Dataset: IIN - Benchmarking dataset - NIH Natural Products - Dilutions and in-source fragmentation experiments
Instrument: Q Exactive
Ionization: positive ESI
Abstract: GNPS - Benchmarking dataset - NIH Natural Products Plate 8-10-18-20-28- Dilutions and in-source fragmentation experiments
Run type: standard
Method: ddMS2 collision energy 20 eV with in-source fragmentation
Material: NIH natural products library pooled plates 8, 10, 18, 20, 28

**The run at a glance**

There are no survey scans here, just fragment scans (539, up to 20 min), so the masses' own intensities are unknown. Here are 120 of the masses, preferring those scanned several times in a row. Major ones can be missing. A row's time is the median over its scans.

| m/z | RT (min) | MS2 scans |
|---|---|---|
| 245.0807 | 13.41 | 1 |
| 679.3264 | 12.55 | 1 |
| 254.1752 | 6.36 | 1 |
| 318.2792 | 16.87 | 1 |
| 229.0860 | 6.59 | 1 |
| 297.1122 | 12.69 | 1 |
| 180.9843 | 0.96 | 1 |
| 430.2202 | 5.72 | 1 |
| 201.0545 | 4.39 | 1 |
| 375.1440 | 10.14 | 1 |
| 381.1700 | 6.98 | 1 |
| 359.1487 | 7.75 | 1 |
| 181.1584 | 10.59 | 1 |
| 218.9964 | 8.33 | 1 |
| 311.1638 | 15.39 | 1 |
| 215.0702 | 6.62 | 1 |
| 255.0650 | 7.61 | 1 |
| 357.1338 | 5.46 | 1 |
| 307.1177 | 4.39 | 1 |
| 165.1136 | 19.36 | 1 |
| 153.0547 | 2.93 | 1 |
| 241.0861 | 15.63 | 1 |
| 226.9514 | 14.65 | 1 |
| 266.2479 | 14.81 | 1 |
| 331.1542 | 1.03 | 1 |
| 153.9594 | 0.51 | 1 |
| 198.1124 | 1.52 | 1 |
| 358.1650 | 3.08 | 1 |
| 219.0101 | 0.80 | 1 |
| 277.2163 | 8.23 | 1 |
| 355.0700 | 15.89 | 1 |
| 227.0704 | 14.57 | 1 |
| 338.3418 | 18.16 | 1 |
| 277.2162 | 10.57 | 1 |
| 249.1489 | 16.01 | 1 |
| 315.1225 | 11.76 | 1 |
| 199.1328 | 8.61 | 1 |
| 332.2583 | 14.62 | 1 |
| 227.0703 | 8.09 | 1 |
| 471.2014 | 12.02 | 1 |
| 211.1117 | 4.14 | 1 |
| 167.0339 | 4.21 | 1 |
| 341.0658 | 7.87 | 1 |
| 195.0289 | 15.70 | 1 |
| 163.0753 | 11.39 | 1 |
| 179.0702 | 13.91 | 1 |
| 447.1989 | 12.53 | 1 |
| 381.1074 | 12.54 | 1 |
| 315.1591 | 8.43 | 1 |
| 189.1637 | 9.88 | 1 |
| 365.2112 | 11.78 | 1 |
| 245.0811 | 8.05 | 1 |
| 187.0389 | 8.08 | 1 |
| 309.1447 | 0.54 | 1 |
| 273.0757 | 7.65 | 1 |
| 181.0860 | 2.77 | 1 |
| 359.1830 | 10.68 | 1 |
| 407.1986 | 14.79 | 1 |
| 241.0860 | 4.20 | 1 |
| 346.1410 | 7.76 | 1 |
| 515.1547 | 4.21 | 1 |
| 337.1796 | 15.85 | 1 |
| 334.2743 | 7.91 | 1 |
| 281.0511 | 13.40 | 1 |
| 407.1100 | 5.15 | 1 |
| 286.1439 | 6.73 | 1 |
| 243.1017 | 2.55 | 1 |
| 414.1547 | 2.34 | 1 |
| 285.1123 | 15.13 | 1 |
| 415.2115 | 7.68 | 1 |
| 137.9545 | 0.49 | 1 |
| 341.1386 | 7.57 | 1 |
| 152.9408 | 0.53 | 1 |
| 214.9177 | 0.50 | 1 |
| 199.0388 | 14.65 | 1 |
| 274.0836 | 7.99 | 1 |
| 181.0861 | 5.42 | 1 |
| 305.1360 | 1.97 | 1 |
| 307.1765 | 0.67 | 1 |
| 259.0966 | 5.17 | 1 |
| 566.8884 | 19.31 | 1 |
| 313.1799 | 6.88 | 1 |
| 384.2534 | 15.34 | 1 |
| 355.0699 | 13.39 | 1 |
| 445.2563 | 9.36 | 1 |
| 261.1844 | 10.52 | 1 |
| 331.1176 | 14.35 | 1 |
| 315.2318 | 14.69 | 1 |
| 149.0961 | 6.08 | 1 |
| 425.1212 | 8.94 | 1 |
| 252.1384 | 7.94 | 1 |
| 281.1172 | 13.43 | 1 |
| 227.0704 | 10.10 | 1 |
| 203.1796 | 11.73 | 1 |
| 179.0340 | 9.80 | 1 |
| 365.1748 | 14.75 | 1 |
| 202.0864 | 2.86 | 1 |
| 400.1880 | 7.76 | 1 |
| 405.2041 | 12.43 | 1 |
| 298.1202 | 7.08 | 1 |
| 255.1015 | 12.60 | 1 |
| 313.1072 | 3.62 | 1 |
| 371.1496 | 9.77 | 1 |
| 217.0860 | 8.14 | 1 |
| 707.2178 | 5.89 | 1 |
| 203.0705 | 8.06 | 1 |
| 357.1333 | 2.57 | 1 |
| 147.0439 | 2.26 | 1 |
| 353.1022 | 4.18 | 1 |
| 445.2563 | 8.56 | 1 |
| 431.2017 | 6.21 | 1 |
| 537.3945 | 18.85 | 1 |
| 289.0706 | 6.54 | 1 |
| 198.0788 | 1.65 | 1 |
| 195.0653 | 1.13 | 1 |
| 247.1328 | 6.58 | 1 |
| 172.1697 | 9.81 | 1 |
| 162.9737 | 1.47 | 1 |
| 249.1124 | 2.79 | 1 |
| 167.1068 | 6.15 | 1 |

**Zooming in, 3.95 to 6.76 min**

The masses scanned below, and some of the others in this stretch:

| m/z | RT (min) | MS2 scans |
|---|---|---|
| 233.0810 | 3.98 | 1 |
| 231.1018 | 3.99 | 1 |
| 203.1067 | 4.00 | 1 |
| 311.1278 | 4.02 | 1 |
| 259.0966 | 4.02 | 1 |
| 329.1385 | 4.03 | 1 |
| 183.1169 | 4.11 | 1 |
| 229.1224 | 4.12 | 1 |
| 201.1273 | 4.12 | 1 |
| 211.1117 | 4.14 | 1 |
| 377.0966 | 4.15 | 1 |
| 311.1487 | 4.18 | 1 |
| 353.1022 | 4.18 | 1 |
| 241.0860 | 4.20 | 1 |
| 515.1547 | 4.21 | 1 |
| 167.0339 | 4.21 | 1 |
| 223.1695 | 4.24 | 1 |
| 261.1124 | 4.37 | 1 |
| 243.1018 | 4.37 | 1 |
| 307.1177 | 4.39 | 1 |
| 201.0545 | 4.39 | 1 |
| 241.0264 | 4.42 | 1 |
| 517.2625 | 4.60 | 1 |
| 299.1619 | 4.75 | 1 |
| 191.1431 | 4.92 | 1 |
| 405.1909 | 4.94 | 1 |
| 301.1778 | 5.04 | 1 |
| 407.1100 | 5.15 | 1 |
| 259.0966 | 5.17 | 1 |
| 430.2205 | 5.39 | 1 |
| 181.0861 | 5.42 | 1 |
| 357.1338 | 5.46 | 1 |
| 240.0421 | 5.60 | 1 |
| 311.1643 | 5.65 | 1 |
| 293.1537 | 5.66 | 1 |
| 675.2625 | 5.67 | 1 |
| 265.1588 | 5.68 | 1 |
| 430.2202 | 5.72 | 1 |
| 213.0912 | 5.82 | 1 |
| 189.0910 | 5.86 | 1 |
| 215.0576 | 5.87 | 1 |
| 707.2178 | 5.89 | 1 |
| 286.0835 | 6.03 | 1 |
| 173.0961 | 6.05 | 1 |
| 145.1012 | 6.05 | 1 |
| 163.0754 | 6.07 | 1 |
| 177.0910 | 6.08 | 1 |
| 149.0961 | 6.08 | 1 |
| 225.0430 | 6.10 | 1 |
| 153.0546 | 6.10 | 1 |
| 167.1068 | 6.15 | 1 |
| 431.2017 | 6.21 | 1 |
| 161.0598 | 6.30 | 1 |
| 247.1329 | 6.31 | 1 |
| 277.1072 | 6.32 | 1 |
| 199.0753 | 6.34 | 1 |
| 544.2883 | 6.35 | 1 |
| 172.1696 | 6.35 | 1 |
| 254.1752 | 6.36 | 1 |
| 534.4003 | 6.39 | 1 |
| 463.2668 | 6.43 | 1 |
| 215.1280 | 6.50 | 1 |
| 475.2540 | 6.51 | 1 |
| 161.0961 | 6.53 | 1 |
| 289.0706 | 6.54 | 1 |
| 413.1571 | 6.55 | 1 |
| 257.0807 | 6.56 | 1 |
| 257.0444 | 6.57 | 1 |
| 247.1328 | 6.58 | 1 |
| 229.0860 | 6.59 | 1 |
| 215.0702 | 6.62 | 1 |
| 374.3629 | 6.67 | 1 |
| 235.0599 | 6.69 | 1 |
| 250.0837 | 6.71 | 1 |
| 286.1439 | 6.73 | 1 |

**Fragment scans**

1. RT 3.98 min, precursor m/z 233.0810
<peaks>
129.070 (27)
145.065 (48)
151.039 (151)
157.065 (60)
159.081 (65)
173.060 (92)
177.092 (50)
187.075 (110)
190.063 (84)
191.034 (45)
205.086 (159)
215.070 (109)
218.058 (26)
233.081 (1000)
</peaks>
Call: The ion is C13H13O4+. Estimated probability 1.00.
Peak assignments: 129.070: C10H9+; 145.065: C10H9O+ loss of C3H4O3; 151.039: C8H7O3+ loss of C5H6O; 157.065: C11H9O+ loss of C2H4O3; 159.081: C11H11O+ loss of C2H2O3; 173.060: C11H9O2+ loss of C2H4O2; 177.092: C11H13O2+ loss of C2O2; 187.075: C12H11O2+ loss of CH2O2; 190.063: C11H10O3+•; 191.034: C10H7O4+ loss of C3H6; 205.086: C12H13O3+ loss of CO; 215.070: C13H11O3+ loss of H2O; 218.058: C12H10O4+•; 233.081: C13H13O4+ precursor

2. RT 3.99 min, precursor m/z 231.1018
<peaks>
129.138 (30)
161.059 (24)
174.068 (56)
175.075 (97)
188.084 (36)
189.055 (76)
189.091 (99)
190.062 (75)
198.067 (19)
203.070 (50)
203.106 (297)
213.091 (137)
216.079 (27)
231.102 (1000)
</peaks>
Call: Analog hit: delta-CEHC | Cc1cc(O)cc2c1OC(C)(CCC(=O)O)CC2 | [M+H-2H2O]+ | delta +15.9949 | +O. That gives C14H15O3+. The formula is firmer than the structure.
Peak assignments: 161.059: C10H9O2+ loss of C4H6O; 174.068: C11H10O2+•; 175.075: C11H11O2+ loss of C3H4O; 188.084: C12H12O2+•; 189.055: C11H9O3+ loss of C3H6; 189.091: C12H13O2+ loss of C2H2O; 190.062: C11H10O3+•; 203.070: C12H11O3+ loss of C2H4; 203.106: C13H15O2+ loss of CO; 213.091: C14H13O2+ loss of H2O; 231.102: C14H15O3+ precursor

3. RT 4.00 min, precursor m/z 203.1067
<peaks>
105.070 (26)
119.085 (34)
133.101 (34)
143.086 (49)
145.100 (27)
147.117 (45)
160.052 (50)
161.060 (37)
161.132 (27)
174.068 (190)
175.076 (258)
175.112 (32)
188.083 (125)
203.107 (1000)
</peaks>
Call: The ion is C13H15O2+. Estimated probability 1.00.
Peak assignments: 105.070: C8H9+ loss of C5H6O2; 119.085: C9H11+ loss of C4H4O2; 133.101: C10H13+ loss of C3H2O2; 143.086: C11H11+ loss of C2H4O2; 145.100: C11H13+ loss of C2H2O2; 147.117: C11H15+ loss of C2O2; 160.052: C10H8O2+•; 161.060: C10H9O2+ loss of C3H6; 174.068: C11H10O2+•; 175.076: C11H11O2+ loss of C2H4; 175.112: C12H15O+ loss of CO; 188.083: C12H12O2+•; 203.107: C13H15O2+ precursor

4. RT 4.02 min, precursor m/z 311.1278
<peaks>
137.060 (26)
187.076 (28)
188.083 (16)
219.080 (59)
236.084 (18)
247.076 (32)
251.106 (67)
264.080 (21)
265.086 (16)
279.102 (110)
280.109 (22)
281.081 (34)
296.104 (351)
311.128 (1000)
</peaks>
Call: The ion is C19H19O4+. Estimated probability 0.99.
Peak assignments: 137.060: C8H9O2+; 187.076: C12H11O2+; 219.080: C16H11O+ loss of C3H8O3; 251.106: C17H15O2+ loss of C2H4O2; 265.086: C17H13O3+ loss of C2H6O; 279.102: C18H15O3+ loss of CH4O; 281.081: C17H13O4+ loss of C2H6; 296.104: C18H16O4+•; 311.128: C19H19O4+ precursor

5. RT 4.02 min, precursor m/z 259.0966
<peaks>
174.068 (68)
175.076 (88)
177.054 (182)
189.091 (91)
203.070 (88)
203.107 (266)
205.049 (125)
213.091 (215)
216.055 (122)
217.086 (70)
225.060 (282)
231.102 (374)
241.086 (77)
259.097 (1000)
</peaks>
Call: The ion is C15H15O4+. Estimated probability 1.00. Likely class: Isocoumarins and derivatives.
Peak assignments: 174.068: C11H10O2+•; 175.076: C11H11O2+ loss of C4H4O2; 177.054: C10H9O3+ loss of C5H6O; 189.091: C12H13O2+ loss of C3H2O2; 203.070: C12H11O3+ loss of C3H4O; 203.107: C13H15O2+ loss of C2O2; 205.049: C11H9O4+ loss of C4H6; 213.091: C14H13O2+ loss of CH2O2; 217.086: C13H13O3+ loss of C2H2O; 231.102: C14H15O3+ loss of CO; 241.086: C15H13O3+ loss of H2O; 259.097: C15H15O4+ precursor

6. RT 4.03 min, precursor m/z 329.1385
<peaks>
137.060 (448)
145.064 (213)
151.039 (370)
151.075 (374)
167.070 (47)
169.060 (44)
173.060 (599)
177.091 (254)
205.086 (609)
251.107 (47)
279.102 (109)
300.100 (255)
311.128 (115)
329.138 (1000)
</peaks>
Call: The ion is C19H21O5+. Estimated probability 0.99.
Peak assignments: 137.060: C8H9O2+; 145.064: C10H9O+; 151.039: C8H7O3+; 151.075: C9H11O2+; 167.070: C9H11O3+; 173.060: C11H9O2+; 177.091: C11H13O2+; 205.086: C12H13O3+; 251.107: C17H15O2+ loss of C2H6O3; 279.102: C18H15O3+; 300.100: C17H16O5+•; 311.128: C19H19O4+ loss of H2O; 329.138: C19H21O5+ precursor

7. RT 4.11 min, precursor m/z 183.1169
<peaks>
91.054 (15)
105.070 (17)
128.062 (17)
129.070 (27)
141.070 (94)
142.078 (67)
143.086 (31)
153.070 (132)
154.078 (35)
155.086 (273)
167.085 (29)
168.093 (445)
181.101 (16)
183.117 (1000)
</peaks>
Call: The ion is C14H15+. Estimated probability 1.00.
Peak assignments: 129.070: C10H9+ loss of C4H6; 141.070: C11H9+ loss of C3H6; 142.078: C11H10+•; 143.086: C11H11+ loss of C3H4; 153.070: C12H9+ loss of C2H6; 155.086: C12H11+ loss of C2H4; 167.085: C13H11+ loss of CH4; 168.093: C13H12+•; 183.117: C14H15+ precursor

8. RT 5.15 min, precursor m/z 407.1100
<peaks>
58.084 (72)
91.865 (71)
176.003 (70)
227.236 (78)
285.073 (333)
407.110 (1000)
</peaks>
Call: Best ion formula, uncertain: C21H20NaO7+. Estimated probability 0.87.
Peak assignments: 285.073: C14H14NaO5+; 407.110: C21H20NaO7+ precursor

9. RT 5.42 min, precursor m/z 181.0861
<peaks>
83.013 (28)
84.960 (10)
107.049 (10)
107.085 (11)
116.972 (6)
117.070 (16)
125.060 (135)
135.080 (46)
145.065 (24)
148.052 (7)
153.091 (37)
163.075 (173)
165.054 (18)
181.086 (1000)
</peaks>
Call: Likely formula C10H12O3 ([M+H]+, ion C10H13O3+). Estimated probability 0.97. Likely class: Organooxygen compounds.
Chance of each structure for C10H12O3 [M+H]+: 0.26 6-ethyl-2,4-dihydroxy-3-methylbenzaldehyde, CCc1cc(O)c(C)c(O)c1C=O; 0.05 1-(2,4-dihydroxy-3-methylphenyl)propan-1-one, CCC(=O)c1ccc(O)c(C)c1O; 0.69 none of these
Peak assignments: 83.013: C4H3O2+ loss of C6H10O; 107.049: C7H7O+ loss of C3H6O2; 107.085: C8H11+ loss of C2H2O3; 117.070: C9H9+ loss of CH2O2 + H2O; 125.060: C7H9O2+ loss of C3H4O; 135.080: C9H11O+ loss of CH2O2; 145.065: C10H9O+ loss of 2 H2O; 153.091: C9H13O2+ loss of CO; 163.075: C10H11O2+ loss of H2O; 165.054: C9H9O3+ loss of CH4; 181.086: C10H13O3+ precursor

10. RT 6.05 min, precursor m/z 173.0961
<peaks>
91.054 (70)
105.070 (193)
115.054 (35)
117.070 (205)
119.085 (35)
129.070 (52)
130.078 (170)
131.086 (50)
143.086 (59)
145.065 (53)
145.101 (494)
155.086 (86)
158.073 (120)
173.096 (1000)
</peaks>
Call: The ion is C12H13O+. Estimated probability 1.00.
Peak assignments: 91.054: C7H7+ loss of C5H6O; 105.070: C8H9+ loss of C4H4O; 115.054: C9H7+ loss of C3H6O; 117.070: C9H9+ loss of C3H4O; 119.085: C9H11+ loss of C3H2O; 129.070: C10H9+ loss of C2H4O; 130.078: C10H10+•; 131.086: C10H11+ loss of C2H2O; 143.086: C11H11+ loss of CH2O; 145.065: C10H9O+ loss of C2H4; 145.101: C11H13+ loss of CO; 155.086: C12H11+ loss of H2O; 158.073: C11H10O+•; 173.096: C12H13O+ precursor

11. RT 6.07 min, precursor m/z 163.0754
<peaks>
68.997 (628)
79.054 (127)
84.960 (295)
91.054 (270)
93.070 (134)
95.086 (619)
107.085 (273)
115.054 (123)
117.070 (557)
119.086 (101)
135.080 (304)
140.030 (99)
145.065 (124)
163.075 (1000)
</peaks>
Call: The ion is C10H11O2+. Estimated probability 0.99.
Peak assignments: 68.997: C3HO2+ loss of C7H10; 79.054: C6H7+ loss of C4H4O2; 91.054: C7H7+ loss of C3H4O2; 93.070: C7H9+ loss of C3H2O2; 107.085: C8H11+ loss of C2O2; 115.054: C9H7+ loss of CH4O2; 117.070: C9H9+ loss of CH2O2; 119.086: C9H11+ loss of CO2; 135.080: C9H11O+ loss of CO; 145.065: C10H9O+ loss of H2O; 163.075: C10H11O2+ precursor

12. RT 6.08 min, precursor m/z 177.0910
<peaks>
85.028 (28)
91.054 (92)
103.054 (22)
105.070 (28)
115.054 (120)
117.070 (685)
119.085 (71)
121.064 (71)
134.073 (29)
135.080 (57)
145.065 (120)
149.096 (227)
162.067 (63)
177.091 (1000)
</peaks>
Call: The ion is C11H13O2+. Estimated probability 1.00.
Chance of each structure for C11H14O3 [M+H-H2O]+: 0.09 2-(hydroxymethyl)-6-methoxy-4-[(E)-prop-1-enyl]phenol, CC=Cc1cc(CO)c(O)c(OC)c1; 0.05 Methoxyeugenol, C=CCc1cc(OC)c(O)c(OC)c1; 0.86 none of these
Peak assignments: 85.028: C4H5O2+ loss of C7H8; 91.054: C7H7+ loss of C4H6O2; 105.070: C8H9+ loss of C3H4O2; 115.054: C9H7+ loss of C2H6O2; 117.070: C9H9+ loss of C2H4O2; 119.085: C9H11+ loss of C2H2O2; 121.064: C8H9O+ loss of C3H4O; 135.080: C9H11O+ loss of C2H2O; 145.065: C10H9O+ loss of CH4O; 149.096: C10H13O+ loss of CO; 177.091: C11H13O2+ precursor

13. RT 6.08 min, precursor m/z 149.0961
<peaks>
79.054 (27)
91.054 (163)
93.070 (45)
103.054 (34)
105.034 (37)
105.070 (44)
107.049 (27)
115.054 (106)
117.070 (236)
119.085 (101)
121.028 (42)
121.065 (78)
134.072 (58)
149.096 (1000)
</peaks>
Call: The ion is C10H13O+. Estimated probability 1.00.
Peak assignments: 79.054: C6H7+ loss of C4H6O; 91.054: C7H7+ loss of C3H6O; 93.070: C7H9+ loss of C3H4O; 103.054: C8H7+ loss of C2H6O; 105.034: C7H5O+ loss of C3H8; 105.070: C8H9+ loss of C2H4O; 107.049: C7H7O+ loss of C3H6; 115.054: C9H7+; 117.070: C9H9+ loss of CH4O; 119.085: C9H11+ loss of CH2O; 121.065: C8H9O+ loss of C2H4; 134.072: C9H10O+•; 149.096: C10H13O+ precursor

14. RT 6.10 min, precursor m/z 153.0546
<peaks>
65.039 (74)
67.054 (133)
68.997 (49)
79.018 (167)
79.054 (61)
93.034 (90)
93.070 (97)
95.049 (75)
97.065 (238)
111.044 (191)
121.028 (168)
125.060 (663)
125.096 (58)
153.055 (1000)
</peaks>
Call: The ion is C8H9O3+. Estimated probability 1.00.
Peak assignments: 65.039: C5H5+ loss of C3H4O3; 67.054: C5H7+ loss of C3H2O3; 68.997: C3HO2+ loss of C5H8O; 79.018: C5H3O+ loss of C3H6O2; 79.054: C6H7+ loss of C2H2O3; 93.034: C6H5O+ loss of C2H4O2; 95.049: C6H7O+ loss of C2H2O2; 97.065: C6H9O+ loss of C2O2; 111.044: C6H7O2+ loss of C2H2O; 121.028: C7H5O2+ loss of CH4O; 125.060: C7H9O2+ loss of CO; 153.055: C8H9O3+ precursor

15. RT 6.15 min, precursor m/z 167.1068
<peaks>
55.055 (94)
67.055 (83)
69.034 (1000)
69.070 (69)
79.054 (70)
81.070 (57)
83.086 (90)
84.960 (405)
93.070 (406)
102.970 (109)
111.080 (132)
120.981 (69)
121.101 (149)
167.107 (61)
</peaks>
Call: The ion is C10H15O2+. Estimated probability 1.00.
Peak assignments: 55.055: C4H7+; 67.055: C5H7+; 69.034: C4H5O+ loss of C6H10O; 69.070: C5H9+ loss of C5H6O2; 79.054: C6H7+ loss of C4H8O2; 81.070: C6H9+ loss of C4H6O2; 83.086: C6H11+ loss of C4H4O2; 93.070: C7H9+ loss of C3H6O2; 111.080: C7H11O+ loss of C3H4O; 121.101: C9H13+ loss of CH2O2; 167.107: C10H15O2+ precursor

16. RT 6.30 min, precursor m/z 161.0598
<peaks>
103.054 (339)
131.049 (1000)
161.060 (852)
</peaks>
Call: The ion is C10H9O2+. Estimated probability 1.00.
Peak assignments: 103.054: C8H7+ loss of C2H2O2; 131.049: C9H7O+ loss of CH2O; 161.060: C10H9O2+ precursor

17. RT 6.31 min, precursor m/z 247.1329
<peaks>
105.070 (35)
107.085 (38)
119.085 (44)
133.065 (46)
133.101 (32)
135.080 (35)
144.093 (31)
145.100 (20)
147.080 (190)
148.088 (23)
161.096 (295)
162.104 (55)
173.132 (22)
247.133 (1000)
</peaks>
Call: The ion is C15H19O3+. Estimated probability 1.00.
Peak assignments: 105.070: C8H9+; 107.085: C8H11+; 119.085: C9H11+; 133.065: C9H9O+; 133.101: C10H13+; 135.080: C9H11O+; 144.093: C11H12+•; 145.100: C11H13+; 147.080: C10H11O+; 161.096: C11H13O+ loss of C4H6O2; 162.104: C11H14O+•; 173.132: C13H17+ loss of C2H2O3; 247.133: C15H19O3+ precursor

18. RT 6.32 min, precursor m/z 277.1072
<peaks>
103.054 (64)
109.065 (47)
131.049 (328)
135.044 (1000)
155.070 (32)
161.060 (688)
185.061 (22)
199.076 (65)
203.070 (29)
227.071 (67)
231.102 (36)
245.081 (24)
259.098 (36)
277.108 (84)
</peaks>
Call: [M+H]+, C15H16O5, COC1=CC(=O)OC(CCc2ccc3c(c2)OCO3)C1, 7,8-dihydromethysticin [level 2].
Peak assignments: 103.054: C8H7+; 109.065: C7H9O+; 131.049: C9H7O+; 135.044: C8H7O2+ methylenedioxybenzyl or methoxybenzoyl; 155.070: C8H11O3+ (piece *CCC1CC(OC)=CC(=O)O1); 161.060: C10H9O2+; 185.061: C12H9O2+ loss of C3H8O3; 199.076: C13H11O2+ loss of C2H6O3; 203.070: C12H11O3+ loss of C3H6O2; 227.071: C14H11O3+; 231.102: C14H15O3+ loss of CH2O2; 245.081: C14H13O4+ loss of CH4O; 277.108: C15H17O5+ precursor

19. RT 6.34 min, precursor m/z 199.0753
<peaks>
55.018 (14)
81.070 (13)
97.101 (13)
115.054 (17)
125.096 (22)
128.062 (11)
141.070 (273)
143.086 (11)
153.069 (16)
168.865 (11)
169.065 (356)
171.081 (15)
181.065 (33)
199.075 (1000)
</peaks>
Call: The ion is C13H11O2+. Estimated probability 0.99.
Peak assignments: 115.054: C9H7+ loss of C4H4O2; 141.070: C11H9+ loss of C2H2O2; 153.069: C12H9+ loss of CH2O2; 169.065: C12H9O+ loss of CH2O; 171.081: C12H11O+ loss of CO; 181.065: C13H9O+ loss of H2O; 199.075: C13H11O2+ precursor

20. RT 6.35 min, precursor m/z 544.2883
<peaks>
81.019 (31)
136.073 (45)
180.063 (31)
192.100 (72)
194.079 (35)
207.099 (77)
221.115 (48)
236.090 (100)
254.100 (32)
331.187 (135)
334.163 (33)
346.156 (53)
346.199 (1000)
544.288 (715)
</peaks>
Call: Likely formula C28H43NO8 ([M+Na]+, ion C28H43NNaO8+). Estimated probability 0.93.
Peak assignments: 136.073: C6H11NNaO+; 192.100: C9H15NNaO2+; 207.099: C10H16NaO3+; 221.115: C11H18NaO3+; 236.090: C10H15NNaO4+; 331.187: C18H28NaO4+; 346.199: C18H29NNaO4+; 544.288: C28H43NNaO8+ precursor

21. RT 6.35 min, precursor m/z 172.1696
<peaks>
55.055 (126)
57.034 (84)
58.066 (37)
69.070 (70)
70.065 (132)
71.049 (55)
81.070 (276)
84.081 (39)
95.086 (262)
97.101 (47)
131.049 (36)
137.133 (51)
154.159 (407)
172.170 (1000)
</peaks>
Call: Likely formula C10H21NO ([M+H]+, ion C10H22NO+). Estimated probability 0.89.
Peak assignments: 55.055: C4H7+; 57.034: C3H5O+; 58.066: C3H8N+; 69.070: C5H9+; 70.065: C4H8N+; 71.049: C4H7O+; 81.070: C6H9+; 84.081: C5H10N+ loss of C5H12O; 95.086: C7H11+; 97.101: C7H13+ loss of C3H9NO; 137.133: C10H17+ loss of H2O + NH3; 154.159: C10H20N+ loss of H2O; 172.170: C10H22NO+ precursor

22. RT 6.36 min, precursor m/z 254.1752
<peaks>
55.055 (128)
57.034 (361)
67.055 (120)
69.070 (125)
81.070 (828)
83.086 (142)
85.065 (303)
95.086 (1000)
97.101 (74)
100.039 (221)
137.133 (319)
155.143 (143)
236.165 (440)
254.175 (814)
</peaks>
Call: The ion is C14H24NO3+. Estimated probability 0.98.
Peak assignments: 55.055: C4H7+; 57.034: C3H5O+; 67.055: C5H7+; 69.070: C5H9+; 81.070: C6H9+; 83.086: C6H11+; 85.065: C5H9O+; 95.086: C7H11+; 97.101: C7H13+; 100.039: C4H6NO2+; 137.133: C10H17+; 155.143: C10H19O+ loss of C4H5NO2; 236.165: C14H22NO2+ loss of H2O; 254.175: C14H24NO3+ precursor

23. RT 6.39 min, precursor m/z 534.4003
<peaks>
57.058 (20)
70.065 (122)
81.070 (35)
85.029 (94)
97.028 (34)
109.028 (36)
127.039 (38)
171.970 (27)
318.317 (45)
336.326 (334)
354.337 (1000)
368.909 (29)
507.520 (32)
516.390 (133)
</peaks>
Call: Likely formula C28H55NO8 ([M+H]+, ion C28H56NO8+). Estimated probability 0.98.
Peak assignments: 70.065: C4H8N+; 85.029: C4H5O2+; 336.326: C22H42NO+; 354.337: C22H44NO2+; 516.390: C28H54NO7+ loss of H2O

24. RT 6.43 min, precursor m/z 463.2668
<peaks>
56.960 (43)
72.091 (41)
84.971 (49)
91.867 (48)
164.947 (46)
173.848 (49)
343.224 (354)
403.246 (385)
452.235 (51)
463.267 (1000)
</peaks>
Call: Likely formula C24H40O7 ([M+Na]+, ion C24H40NaO7+). Estimated probability 0.72.
Chance of each structure for C24H40O7 [M+Na]+: 0.17 klysimplexin G, CC(=O)OC1(C)CCC(O)C(C)(O)CC2OC1C1C(C(C)C)CCC(C)(OC(C)=O)C21; 0.83 none of these
Peak assignments: 343.224: C20H32NaO3+; 403.246: C22H36NaO5+ loss of C2H4O2; 463.267: C24H40NaO7+ precursor

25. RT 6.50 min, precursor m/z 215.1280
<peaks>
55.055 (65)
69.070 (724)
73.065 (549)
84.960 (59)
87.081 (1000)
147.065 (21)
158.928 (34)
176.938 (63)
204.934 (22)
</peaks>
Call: The ion is C11H19O4+. Estimated probability 0.98.
Peak assignments: 55.055: C4H7+; 69.070: C5H9+; 73.065: C4H9O+; 87.081: C5H11O+

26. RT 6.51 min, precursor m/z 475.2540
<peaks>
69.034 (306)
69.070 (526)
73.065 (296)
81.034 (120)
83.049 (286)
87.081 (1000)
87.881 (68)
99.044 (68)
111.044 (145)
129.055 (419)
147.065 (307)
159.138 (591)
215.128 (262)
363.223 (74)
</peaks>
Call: The ion is C23H39O10+. Estimated probability 0.97.
Chance of each structure for C23H42O12 [M+H-2H2O]+: 0.21 CCC(C)C(O)C(=O)OC(C(=O)OC(C(=O)OCC(O)C(O)C(O)C(O)CO)C(C)CC)C(C)C; 0.03 CCC(C)C(O)C(=O)OC(C(=O)OC(C(=O)OCC(O)C(O)C(O)C(O)CO)C(C)C)C(C)CC (in silico); 0.76 none of these
Peak assignments: 69.034: C4H5O+; 69.070: C5H9+; 73.065: C4H9O+; 81.034: C5H5O+; 83.049: C5H7O+; 87.081: C5H11O+; 99.044: C5H7O2+; 111.044: C6H7O2+; 129.055: C6H9O3+; 147.065: C6H11O4+; 159.138: C9H19O2+; 215.128: C11H19O4+

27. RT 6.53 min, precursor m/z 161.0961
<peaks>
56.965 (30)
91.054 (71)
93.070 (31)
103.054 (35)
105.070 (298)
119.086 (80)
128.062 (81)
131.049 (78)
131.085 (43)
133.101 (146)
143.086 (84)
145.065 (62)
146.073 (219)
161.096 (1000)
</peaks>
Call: The ion is C11H13O+. Estimated probability 1.00.
Peak assignments: 91.054: C7H7+ loss of C4H6O; 93.070: C7H9+ loss of C4H4O; 103.054: C8H7+ loss of C3H6O; 105.070: C8H9+ loss of C3H4O; 119.086: C9H11+ loss of C2H2O; 128.062: C10H8+•; 131.049: C9H7O+ loss of C2H6; 131.085: C10H11+ loss of CH2O; 133.101: C10H13+ loss of CO; 143.086: C11H11+ loss of H2O; 145.065: C10H9O+ loss of CH4; 146.073: C10H10O+•; 161.096: C11H13O+ precursor

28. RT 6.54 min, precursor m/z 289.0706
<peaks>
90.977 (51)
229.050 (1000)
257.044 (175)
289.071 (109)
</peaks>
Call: Likely formula C15H12O6 ([M+H]+, ion C15H13O6+). Estimated probability 0.97.
Peak assignments: 229.050: C13H9O4+ loss of C2H4O2; 257.044: C14H9O5+ loss of CH4O; 289.071: C15H13O6+ precursor

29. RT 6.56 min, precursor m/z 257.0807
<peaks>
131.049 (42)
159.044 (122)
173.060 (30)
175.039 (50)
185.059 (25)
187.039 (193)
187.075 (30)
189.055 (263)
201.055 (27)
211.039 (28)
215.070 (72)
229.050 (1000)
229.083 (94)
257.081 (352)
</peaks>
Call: The ion is C15H13O4+. Estimated probability 1.00.
Peak assignments: 131.049: C9H7O+; 159.044: C10H7O2+ loss of C5H6O2; 175.039: C10H7O3+ loss of C5H6O; 187.039: C11H7O3+ loss of C4H6O; 189.055: C11H9O3+ loss of C4H4O; 215.070: C13H11O3+ loss of C2H2O; 229.050: C13H9O4+ loss of C2H4; 257.081: C15H13O4+ precursor

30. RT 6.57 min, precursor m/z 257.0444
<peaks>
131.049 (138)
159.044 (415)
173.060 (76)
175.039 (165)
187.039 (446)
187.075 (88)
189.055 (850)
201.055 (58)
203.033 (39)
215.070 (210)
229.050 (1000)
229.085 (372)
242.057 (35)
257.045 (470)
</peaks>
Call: The ion is C14H9O5+. Estimated probability 0.99.
Peak assignments: 159.044: C10H7O2+ loss of C4H2O3; 173.060: C11H9O2+ loss of C3O3; 175.039: C10H7O3+ loss of C4H2O2; 187.039: C11H7O3+ loss of C3H2O2; 201.055: C12H9O3+ loss of C2O2; 229.050: C13H9O4+ loss of CO; 257.045: C14H9O5+ precursor

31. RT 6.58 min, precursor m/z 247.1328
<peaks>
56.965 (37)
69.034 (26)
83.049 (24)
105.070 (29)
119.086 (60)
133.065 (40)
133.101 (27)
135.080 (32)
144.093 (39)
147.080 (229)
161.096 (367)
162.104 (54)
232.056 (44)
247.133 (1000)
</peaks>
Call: The ion is C15H19O3+. Estimated probability 1.00.
Peak assignments: 69.034: C4H5O+; 83.049: C5H7O+; 105.070: C8H9+; 119.086: C9H11+; 133.065: C9H9O+; 133.101: C10H13+; 135.080: C9H11O+; 144.093: C11H12+•; 147.080: C10H11O+; 161.096: C11H13O+ loss of C4H6O2; 162.104: C11H14O+•; 247.133: C15H19O3+ precursor

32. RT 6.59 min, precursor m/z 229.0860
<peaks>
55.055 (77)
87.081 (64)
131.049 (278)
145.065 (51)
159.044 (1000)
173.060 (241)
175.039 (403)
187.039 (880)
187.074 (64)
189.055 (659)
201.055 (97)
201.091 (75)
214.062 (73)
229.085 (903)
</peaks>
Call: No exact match. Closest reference: Micromarin F, COc1ccc2ccc(=O)oc2c1CC=C(C)CO ([M+H-H2O]+ 243.1016), shifted by -14.0157 (-CH2). Ion formula C14H13O3+. The link is tentative.
Peak assignments: 55.055: C4H7+; 131.049: C9H7O+ loss of C5H6O2; 145.065: C10H9O+ loss of C4H4O2; 159.044: C10H7O2+ loss of C4H6O; 173.060: C11H9O2+ loss of C3H4O; 175.039: C10H7O3+ loss of C4H6; 187.039: C11H7O3+ loss of C3H6; 189.055: C11H9O3+ loss of C3H4; 201.055: C12H9O3+ loss of C2H4; 201.091: C13H13O2+ loss of CO; 229.085: C14H13O3+ precursor

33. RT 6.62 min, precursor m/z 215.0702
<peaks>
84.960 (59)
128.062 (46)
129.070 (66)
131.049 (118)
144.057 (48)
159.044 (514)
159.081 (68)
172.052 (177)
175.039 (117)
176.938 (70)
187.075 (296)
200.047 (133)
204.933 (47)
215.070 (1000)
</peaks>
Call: The ion is C13H11O3+. Estimated probability 0.99.
Peak assignments: 129.070: C10H9+ loss of C3H2O3; 131.049: C9H7O+ loss of C4H4O2; 159.044: C10H7O2+ loss of C3H4O; 159.081: C11H11O+ loss of C2O2; 172.052: C11H8O2+•; 175.039: C10H7O3+ loss of C3H4; 187.075: C12H11O2+ loss of CO; 200.047: C12H8O3+•; 215.070: C13H11O3+ precursor

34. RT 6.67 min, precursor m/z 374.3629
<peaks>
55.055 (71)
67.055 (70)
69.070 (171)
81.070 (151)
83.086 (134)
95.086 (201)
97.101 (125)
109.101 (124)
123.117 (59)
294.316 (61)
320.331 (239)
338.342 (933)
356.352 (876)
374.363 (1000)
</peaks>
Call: The ion is C22H48NO3+. Estimated probability 1.00.
Peak assignments: 55.055: C4H7+; 67.055: C5H7+; 69.070: C5H9+; 81.070: C6H9+; 83.086: C6H11+; 95.086: C7H11+; 97.101: C7H13+; 109.101: C8H13+; 123.117: C9H15+; 294.316: C20H40N+; 320.331: C22H42N+ loss of 3 H2O; 338.342: C22H44NO+ loss of 2 H2O; 356.352: C22H46NO2+ loss of H2O; 374.363: C22H48NO3+ precursor

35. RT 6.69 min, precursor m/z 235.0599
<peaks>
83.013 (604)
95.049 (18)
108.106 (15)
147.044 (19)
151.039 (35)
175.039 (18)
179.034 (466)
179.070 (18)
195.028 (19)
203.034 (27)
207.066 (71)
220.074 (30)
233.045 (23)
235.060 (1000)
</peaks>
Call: Likely formula C12H10O5 ([M+H]+, ion C12H11O5+). Estimated probability 0.95.
Peak assignments: 83.013: C4H3O2+; 151.039: C8H7O3+ loss of C4H4O2; 179.034: C9H7O4+ loss of C3H4O; 203.034: C11H7O4+ loss of CH4O; 207.066: C11H11O4+ loss of CO; 235.060: C12H11O5+ precursor

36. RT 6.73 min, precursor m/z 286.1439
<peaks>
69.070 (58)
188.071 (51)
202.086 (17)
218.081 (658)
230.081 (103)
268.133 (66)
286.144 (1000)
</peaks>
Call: Likely formula C17H19NO3 ([M+H]+, ion C17H20NO3+). Estimated probability 0.91.
Peak assignments: 69.070: C5H9+; 188.071: C11H10NO2+ loss of C6H10O; 218.081: C12H12NO3+ loss of C5H8; 230.081: C13H12NO3+ loss of C4H8; 268.133: C17H18NO2+ loss of H2O; 286.144: C17H20NO3+ precursor

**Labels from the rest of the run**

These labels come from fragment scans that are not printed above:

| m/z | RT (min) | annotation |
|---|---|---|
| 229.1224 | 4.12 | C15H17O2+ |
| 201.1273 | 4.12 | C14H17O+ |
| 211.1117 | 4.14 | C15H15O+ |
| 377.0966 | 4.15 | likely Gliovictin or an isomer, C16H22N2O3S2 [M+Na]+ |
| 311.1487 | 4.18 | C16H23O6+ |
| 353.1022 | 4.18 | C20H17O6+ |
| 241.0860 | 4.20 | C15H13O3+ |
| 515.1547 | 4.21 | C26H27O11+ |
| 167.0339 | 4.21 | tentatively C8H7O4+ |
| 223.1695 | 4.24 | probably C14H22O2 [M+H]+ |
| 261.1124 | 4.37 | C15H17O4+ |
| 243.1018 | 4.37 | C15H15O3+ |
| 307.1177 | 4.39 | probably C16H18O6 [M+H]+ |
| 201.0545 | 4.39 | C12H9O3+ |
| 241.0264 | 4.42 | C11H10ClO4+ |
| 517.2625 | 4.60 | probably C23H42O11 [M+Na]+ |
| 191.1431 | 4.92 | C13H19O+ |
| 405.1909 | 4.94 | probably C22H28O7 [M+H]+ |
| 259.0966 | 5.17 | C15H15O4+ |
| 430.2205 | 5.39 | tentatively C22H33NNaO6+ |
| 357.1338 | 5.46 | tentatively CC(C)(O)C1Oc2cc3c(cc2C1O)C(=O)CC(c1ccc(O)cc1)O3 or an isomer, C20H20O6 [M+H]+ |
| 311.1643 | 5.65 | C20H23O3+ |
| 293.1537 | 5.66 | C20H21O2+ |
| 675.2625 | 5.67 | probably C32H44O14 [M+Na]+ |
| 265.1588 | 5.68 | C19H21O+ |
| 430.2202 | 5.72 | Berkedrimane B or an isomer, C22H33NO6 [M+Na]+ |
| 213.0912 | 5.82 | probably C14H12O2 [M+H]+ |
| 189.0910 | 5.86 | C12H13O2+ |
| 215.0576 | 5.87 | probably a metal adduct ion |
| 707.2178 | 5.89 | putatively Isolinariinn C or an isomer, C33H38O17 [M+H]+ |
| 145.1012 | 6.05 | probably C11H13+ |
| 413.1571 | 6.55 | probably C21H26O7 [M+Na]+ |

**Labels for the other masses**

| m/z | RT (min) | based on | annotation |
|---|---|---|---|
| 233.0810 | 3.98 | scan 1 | C13H13O4+ |
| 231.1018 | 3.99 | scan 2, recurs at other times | C14H15O3+ (perhaps background, or a peak's tail) |
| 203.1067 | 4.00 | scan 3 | C13H15O2+ |
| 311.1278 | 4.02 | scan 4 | C19H19O4+ |
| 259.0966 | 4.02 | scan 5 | C15H15O4+ |
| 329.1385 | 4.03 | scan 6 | C19H21O5+ |
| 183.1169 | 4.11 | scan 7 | C14H15+ |
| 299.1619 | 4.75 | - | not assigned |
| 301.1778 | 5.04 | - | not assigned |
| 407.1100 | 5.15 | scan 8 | tentatively C21H20NaO7+ |
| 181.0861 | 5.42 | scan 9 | probably C10H12O3 [M+H]+ |
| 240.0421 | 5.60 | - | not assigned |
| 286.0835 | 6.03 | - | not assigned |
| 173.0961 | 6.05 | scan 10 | C12H13O+ |
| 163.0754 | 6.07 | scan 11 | C10H11O2+ |
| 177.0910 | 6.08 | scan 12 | C11H13O2+ |
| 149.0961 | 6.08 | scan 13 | C10H13O+ |
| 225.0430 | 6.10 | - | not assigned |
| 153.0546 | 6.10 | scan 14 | C8H9O3+ |
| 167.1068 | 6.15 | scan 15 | C10H15O2+ |
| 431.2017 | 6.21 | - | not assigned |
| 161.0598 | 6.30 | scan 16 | C10H9O2+ |
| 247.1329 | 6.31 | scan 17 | C15H19O3+ |
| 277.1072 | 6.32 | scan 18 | putatively 7,8-dihydromethysticin, C15H16O5 [M+H]+ |
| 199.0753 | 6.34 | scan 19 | C13H11O2+ |
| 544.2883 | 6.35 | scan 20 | probably C28H43NO8 [M+Na]+ |
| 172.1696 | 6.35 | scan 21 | probably C10H21NO [M+H]+ |
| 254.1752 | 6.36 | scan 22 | C14H24NO3+ |
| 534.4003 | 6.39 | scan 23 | probably C28H55NO8 [M+H]+ |
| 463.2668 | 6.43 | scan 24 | probably C24H40O7 [M+Na]+ |
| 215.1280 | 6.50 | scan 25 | C11H19O4+ |
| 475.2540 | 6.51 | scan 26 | C23H39O10+ |
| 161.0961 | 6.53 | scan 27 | C11H13O+ |
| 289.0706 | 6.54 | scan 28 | probably C15H12O6 [M+H]+ |
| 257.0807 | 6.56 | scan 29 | C15H13O4+ |
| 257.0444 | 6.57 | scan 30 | C14H9O5+ |
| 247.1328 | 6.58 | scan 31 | C15H19O3+ |
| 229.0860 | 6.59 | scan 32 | C14H13O3+ |
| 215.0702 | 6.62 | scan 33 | C13H11O3+ |
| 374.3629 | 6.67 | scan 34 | C22H48NO3+ |
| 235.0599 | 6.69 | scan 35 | probably C12H10O5 [M+H]+ |
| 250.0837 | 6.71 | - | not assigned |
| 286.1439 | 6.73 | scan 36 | probably C17H19NO3 [M+H]+ |